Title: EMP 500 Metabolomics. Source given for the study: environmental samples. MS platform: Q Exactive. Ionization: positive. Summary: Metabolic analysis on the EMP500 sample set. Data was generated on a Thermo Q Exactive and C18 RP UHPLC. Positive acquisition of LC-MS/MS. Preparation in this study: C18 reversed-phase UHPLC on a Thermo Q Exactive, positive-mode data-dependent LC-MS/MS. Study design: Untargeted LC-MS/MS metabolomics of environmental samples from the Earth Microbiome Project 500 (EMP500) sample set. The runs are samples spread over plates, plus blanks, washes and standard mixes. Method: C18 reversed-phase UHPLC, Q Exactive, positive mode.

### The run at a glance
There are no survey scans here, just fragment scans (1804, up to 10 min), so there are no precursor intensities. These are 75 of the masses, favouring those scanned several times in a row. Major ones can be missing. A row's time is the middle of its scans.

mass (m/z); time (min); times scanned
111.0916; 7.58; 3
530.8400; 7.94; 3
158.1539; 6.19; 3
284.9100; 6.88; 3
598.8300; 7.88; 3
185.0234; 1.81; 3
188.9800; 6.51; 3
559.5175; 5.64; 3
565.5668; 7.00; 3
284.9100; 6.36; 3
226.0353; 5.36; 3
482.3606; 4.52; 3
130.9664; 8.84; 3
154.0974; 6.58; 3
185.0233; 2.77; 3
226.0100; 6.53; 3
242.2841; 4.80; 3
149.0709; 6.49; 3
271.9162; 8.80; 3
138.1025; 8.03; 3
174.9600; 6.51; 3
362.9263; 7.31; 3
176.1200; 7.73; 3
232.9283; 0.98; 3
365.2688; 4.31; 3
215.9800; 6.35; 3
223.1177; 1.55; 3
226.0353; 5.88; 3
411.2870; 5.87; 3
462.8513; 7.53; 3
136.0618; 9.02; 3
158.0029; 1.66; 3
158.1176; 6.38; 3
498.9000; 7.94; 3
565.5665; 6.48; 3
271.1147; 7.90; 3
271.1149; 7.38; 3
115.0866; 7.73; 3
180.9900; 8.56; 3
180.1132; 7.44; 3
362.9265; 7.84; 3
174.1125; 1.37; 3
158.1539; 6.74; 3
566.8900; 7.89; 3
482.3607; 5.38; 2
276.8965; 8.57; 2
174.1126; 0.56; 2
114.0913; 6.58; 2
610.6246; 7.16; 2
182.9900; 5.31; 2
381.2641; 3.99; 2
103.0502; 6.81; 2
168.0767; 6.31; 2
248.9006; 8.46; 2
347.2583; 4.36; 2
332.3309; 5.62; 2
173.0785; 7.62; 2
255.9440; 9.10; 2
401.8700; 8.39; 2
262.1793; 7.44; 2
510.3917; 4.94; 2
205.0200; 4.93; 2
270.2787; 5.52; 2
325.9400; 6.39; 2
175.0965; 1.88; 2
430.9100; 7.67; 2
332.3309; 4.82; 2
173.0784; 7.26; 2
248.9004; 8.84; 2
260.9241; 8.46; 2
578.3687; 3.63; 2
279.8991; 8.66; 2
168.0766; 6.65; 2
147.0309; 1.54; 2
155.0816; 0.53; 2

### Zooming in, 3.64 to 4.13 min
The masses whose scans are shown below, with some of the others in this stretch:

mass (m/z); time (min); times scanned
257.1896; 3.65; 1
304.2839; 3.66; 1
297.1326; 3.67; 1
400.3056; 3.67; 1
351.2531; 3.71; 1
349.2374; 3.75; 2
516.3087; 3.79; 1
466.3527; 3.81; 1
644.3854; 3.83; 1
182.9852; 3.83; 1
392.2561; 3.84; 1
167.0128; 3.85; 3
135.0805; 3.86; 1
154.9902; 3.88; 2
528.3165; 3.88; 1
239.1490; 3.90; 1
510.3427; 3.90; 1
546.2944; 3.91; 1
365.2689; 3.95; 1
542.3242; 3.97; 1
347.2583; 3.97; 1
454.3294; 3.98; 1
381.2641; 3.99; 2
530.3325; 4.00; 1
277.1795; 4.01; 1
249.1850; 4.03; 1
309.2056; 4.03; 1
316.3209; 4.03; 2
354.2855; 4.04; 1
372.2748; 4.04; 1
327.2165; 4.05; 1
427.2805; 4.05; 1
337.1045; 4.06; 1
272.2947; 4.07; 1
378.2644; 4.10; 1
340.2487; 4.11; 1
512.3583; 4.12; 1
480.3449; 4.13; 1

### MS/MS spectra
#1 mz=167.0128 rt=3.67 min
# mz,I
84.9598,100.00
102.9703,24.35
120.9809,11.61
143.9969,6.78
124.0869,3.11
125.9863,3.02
Likely inorganic or metal-containing ion. Confidence 0.80.

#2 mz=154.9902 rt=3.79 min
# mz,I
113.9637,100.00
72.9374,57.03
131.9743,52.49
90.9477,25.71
Likely inorganic or metal-containing ion. Confidence 0.80.

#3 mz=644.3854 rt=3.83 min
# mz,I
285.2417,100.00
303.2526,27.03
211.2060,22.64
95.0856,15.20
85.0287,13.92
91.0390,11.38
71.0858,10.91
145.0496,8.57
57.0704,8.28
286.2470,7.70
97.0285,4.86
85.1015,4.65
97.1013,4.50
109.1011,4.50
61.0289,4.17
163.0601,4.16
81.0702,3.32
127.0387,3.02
Tentative composition C29H58NO14+.
Annotated peaks: 303.2526 C17H35O4+; 285.2417 C17H33O3+; 211.2060 C14H27O+; 163.0601 C6H11O5+; 145.0496 C6H9O4+; 109.1011 C8H13+; 97.1013 C7H13+; 97.0285 C5H5O2+; 95.0856 C7H11+; 91.0390 C3H7O3+; 85.1015 C6H13+; 85.0287 C4H5O2+; 71.0858 C5H11+; 61.0289 C2H5O2+; 57.0704 C4H9+

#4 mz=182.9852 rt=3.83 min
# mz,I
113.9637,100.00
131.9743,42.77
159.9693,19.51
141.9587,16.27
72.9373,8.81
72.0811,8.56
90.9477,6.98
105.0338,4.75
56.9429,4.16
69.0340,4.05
Likely inorganic or metal-containing ion. Confidence 0.80.

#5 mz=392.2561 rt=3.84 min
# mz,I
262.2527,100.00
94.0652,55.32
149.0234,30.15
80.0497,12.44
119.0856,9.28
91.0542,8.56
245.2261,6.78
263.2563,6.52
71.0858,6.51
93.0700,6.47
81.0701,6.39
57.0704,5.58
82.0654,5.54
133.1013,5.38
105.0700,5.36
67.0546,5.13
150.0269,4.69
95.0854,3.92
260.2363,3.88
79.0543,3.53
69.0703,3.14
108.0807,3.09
Tentative composition C24H35NNaO2+. This ion alone may not settle the call. Confidence 0.74.
Annotated peaks: 262.2527 C18H32N+; 245.2261 C18H29+; 133.1013 C10H13+; 119.0856 C9H11+; 105.0700 C8H9+; 94.0652 C6H8N+; 93.0700 C7H9+; 91.0542 C7H7+; 82.0654 C5H8N+; 81.0701 C6H9+; 80.0497 C5H6N+; 71.0858 C5H11+; 67.0546 C5H7+; 57.0704 C4H9+

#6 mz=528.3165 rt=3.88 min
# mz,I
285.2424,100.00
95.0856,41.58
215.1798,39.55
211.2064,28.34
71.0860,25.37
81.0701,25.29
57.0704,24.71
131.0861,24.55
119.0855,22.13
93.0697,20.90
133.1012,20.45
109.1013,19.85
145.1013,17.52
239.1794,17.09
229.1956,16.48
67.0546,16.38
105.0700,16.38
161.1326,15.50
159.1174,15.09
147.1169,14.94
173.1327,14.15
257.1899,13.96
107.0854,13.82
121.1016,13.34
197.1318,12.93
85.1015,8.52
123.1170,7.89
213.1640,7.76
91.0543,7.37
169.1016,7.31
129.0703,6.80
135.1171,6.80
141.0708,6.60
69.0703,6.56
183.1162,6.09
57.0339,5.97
Tentative composition C27H46NO9+. Confidence 0.60.
Annotated peaks: 285.2424 C17H33O3+; 257.1899 C18H25O+; 239.1794 C18H23+; 229.1956 C17H25+; 215.1798 C16H23+; 213.1640 C16H21+; 211.2064 C14H27O+; 197.1318 C15H17+; 183.1162 C14H15+; 173.1327 C13H17+; 169.1016 C13H13+; 161.1326 C12H17+; 159.1174 C12H15+; 147.1169 C11H15+; 145.1013 C11H13+; 141.0708 C11H9+; 135.1171 C10H15+; 133.1012 C10H13+; 131.0861 C10H11+; 129.0703 C10H9+; 123.1170 C9H15+; 121.1016 C9H13+; 119.0855 C9H11+; 109.1013 C8H13+; 107.0854 C8H11+; 105.0700 C8H9+; 95.0856 C7H11+; 93.0697 C7H9+; 91.0543 C7H7+; 85.1015 C6H13+; 81.0701 C6H9+; 71.0860 C5H11+; 69.0703 C5H9+; 67.0546 C5H7+; 57.0704 C4H9+; 57.0339 C3H5O+

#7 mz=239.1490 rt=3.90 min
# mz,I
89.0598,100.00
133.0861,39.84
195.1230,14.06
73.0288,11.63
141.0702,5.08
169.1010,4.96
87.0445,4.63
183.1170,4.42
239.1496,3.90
[M+H]+ of C10H22O6, probably pentaethylene glycol, OCCOCCOCCOCCOCCO. Confidence 0.86. Likely class: Organooxygen compounds.
Annotated peaks: 239.1496 C10H23O6+ (precursor); 195.1230 C8H19O5+; 133.0861 C6H13O3+ from *CCOCCOCCO; 89.0598 C4H9O2+ from *CCOCCO; 87.0445 C4H7O2+; 73.0288 C3H5O2+
Ranked candidates for C10H22O6 [M+H]+: pentaethylene glycol, OCCOCCOCCOCCOCCO (0.86); other (0.14)

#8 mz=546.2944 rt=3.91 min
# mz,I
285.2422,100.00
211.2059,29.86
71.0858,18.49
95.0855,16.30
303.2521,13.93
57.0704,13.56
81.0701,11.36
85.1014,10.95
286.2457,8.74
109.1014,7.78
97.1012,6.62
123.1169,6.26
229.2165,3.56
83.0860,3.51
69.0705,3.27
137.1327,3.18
Tentatively the lipid SQMG 14:0 (C23H44O11S, [M+NH4]+). Confidence 0.65.
Annotated peaks: 303.2521 C17H35O4+; 285.2422 C17H33O3+; 211.2059 C14H27O+; 123.1169 C9H15+; 109.1014 C8H13+; 97.1012 C7H13+; 95.0855 C7H11+; 85.1014 C6H13+; 81.0701 C6H9+; 71.0858 C5H11+; 57.0704 C4H9+

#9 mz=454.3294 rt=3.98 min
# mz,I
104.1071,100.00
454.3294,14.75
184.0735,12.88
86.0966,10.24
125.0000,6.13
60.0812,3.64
Likely the lipid LPC O-14:0 (C22H48NO6P, [M+H]+). Confidence 0.81.
Annotated peaks: 454.3294 C22H49NO6P+ (precursor); 184.0735 C5H15NO4P+; 125.0000 C2H6O4P+; 104.1071 C5H14NO+; 86.0966 C5H12N+

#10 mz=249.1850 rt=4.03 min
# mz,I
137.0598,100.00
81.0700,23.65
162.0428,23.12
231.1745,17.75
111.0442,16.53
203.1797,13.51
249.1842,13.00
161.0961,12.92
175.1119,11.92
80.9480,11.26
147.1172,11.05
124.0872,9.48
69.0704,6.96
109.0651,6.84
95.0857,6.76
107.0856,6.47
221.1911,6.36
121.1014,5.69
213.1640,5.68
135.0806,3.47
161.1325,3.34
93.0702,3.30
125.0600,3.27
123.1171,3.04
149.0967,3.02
The ion is C16H25O2+. Confidence 0.99.
Annotated peaks: 249.1842 C16H25O2+ (precursor); 231.1745 C16H23O+; 221.1911 C15H25O+; 213.1640 C16H21+; 203.1797 C15H23+; 175.1119 C12H15O+; 161.0961 C11H13O+; 147.1172 C11H15+; 137.0598 C8H9O2+; 121.1014 C9H13+; 111.0442 C6H7O2+; 109.0651 C7H9O+; 107.0856 C8H11+; 95.0857 C7H11+; 81.0700 C6H9+; 69.0704 C5H9+

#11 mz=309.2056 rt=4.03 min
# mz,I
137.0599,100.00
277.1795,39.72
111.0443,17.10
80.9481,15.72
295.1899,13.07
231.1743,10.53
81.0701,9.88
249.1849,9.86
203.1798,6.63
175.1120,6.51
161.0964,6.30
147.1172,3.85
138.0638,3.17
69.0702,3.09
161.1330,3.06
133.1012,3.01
Likely formula C18H28O4 ([M+H]+, ion C18H29O4+). Confidence 0.78.
Annotated peaks: 295.1899 C17H27O4+; 277.1795 C17H25O3+; 249.1849 C16H25O2+; 231.1743 C16H23O+; 203.1798 C15H23+; 175.1120 C12H15O+; 161.0964 C11H13O+; 137.0599 C8H9O2+; 111.0443 C6H7O2+; 81.0701 C6H9+

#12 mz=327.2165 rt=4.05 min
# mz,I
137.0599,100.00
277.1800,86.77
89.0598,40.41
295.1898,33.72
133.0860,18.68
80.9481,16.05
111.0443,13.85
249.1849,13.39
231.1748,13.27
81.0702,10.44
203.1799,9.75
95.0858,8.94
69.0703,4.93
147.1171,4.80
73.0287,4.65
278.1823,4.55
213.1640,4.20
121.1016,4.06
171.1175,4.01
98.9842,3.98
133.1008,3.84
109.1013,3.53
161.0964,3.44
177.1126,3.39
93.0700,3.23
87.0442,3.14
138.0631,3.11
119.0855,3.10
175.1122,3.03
Likely formula C18H30O5 ([M+H]+, ion C18H31O5+). Confidence 0.95.
Annotated peaks: 295.1898 C17H27O4+; 277.1800 C17H25O3+; 249.1849 C16H25O2+; 231.1748 C16H23O+; 213.1640 C16H21+; 203.1799 C15H23+; 171.1175 C13H15+; 147.1171 C11H15+; 137.0599 C8H9O2+; 121.1016 C9H13+; 111.0443 C6H7O2+; 95.0858 C7H11+; 81.0702 C6H9+; 73.0287 C3H5O2+; 69.0703 C5H9+
Ranked candidates for C18H30O5 [M+H]+: 11-(2-methoxy-3,4-dimethyl-5-oxofuran-2-yl)undecanoic acid, COC1(CCCCCCCCCCC(=O)O)OC(=O)C(C)=C1C (0.08); COC(=O)CCCCCCCCCCC1(O)OC(=O)C(C)=C1C (0.03); other (0.89)

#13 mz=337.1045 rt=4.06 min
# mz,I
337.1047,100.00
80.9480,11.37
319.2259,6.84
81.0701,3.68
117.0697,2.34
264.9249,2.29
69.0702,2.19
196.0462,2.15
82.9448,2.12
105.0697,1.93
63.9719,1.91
Tentative composition C18H18NaO5+. This scan alone may not settle the call.

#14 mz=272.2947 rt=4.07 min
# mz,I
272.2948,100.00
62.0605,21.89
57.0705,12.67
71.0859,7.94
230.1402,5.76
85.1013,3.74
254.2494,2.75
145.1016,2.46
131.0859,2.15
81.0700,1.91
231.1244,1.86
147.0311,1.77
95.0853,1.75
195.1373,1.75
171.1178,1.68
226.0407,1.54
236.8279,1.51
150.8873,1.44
Likely formula C17H37NO ([M+H]+, ion C17H38NO+). Confidence 0.96.
Annotated peaks: 272.2948 C17H38NO+ (precursor); 95.0853 C7H11+; 85.1013 C6H13+; 81.0700 C6H9+; 71.0859 C5H11+; 62.0605 C2H8NO+; 57.0705 C4H9+
Ranked candidates for C17H37NO [M+H]+: CCCCCCCCCCCCCC(C)NCCO (in silico) (0.17); other (0.83)

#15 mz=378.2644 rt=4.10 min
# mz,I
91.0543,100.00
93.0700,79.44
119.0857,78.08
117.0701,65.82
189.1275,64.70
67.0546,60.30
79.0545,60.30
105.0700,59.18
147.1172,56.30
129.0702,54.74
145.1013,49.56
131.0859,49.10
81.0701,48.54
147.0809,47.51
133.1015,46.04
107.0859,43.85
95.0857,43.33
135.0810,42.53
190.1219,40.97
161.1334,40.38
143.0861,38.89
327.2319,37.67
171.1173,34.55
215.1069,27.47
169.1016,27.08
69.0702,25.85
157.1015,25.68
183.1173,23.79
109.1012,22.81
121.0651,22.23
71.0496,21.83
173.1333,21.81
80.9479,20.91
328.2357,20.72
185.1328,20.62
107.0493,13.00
The ion is C22H36NO4+. Confidence 1.00.
Annotated peaks: 190.1219 C12H16NO+; 189.1275 C13H17O+; 185.1328 C14H17+; 183.1173 C14H15+; 173.1333 C13H17+; 171.1173 C13H15+; 169.1016 C13H13+; 161.1334 C12H17+; 157.1015 C12H13+; 147.1172 C11H15+; 147.0809 C10H11O+; 145.1013 C11H13+; 143.0861 C11H11+; 135.0810 C9H11O+; 133.1015 C10H13+; 131.0859 C10H11+; 129.0702 C10H9+; 121.0651 C8H9O+; 119.0857 C9H11+; 117.0701 C9H9+; 109.1012 C8H13+; 107.0859 C8H11+; 107.0493 C7H7O+; 105.0700 C8H9+; 95.0857 C7H11+; 93.0700 C7H9+; 91.0543 C7H7+; 81.0701 C6H9+; 79.0545 C6H7+; 71.0496 C4H7O+; 69.0702 C5H9+; 67.0546 C5H7+

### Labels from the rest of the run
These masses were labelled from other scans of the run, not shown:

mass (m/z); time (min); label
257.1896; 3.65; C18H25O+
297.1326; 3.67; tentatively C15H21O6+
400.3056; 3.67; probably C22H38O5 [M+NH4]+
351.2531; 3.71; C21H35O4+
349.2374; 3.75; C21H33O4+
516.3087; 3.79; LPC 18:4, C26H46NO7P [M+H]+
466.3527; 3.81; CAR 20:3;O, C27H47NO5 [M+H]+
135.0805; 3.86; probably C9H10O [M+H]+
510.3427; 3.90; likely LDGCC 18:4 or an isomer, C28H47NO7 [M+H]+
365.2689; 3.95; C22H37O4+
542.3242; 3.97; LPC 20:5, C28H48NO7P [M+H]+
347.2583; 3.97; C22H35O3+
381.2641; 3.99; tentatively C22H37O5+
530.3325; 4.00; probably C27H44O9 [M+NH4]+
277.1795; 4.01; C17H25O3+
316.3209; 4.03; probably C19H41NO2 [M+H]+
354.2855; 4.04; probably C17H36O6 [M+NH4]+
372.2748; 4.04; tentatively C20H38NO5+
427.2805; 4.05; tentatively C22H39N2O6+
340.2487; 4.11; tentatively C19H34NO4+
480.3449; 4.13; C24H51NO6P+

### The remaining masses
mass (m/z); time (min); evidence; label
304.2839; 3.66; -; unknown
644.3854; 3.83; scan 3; tentatively C29H58NO14+
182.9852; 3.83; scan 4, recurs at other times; probably an inorganic or metal-containing ion (perhaps background, or a peak's tail)
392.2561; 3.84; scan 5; tentatively C24H35NNaO2+
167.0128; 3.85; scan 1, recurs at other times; probably an inorganic or metal-containing ion (perhaps background, or a peak's tail)
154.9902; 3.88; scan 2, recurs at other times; probably an inorganic or metal-containing ion (perhaps background, or a peak's tail)
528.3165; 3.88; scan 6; tentatively C27H46NO9+
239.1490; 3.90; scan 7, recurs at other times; likely pentaethylene glycol, C10H22O6 [M+H]+, usually a lab contaminant (perhaps background, or a peak's tail)
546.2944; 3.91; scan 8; tentatively SQMG 14:0, C23H44O11S [M+NH4]+
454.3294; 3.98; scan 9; likely LPC O-14:0, C22H48NO6P [M+H]+
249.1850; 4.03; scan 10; C16H25O2+
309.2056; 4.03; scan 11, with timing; probably [M+H-H2O]+ of the molecule that gives 327.2165 (C18H30O5)
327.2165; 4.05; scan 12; probably C18H30O5 [M+H]+
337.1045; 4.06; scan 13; tentatively C18H18NaO5+
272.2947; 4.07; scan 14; probably C17H37NO [M+H]+
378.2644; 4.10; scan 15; C22H36NO4+
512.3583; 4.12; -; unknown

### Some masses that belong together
- At 4.05 min, 2 masses probably come from one molecule, C18H30O5: 327.2165 [M+H]+ and 309.2056 [M+H-H2O]+.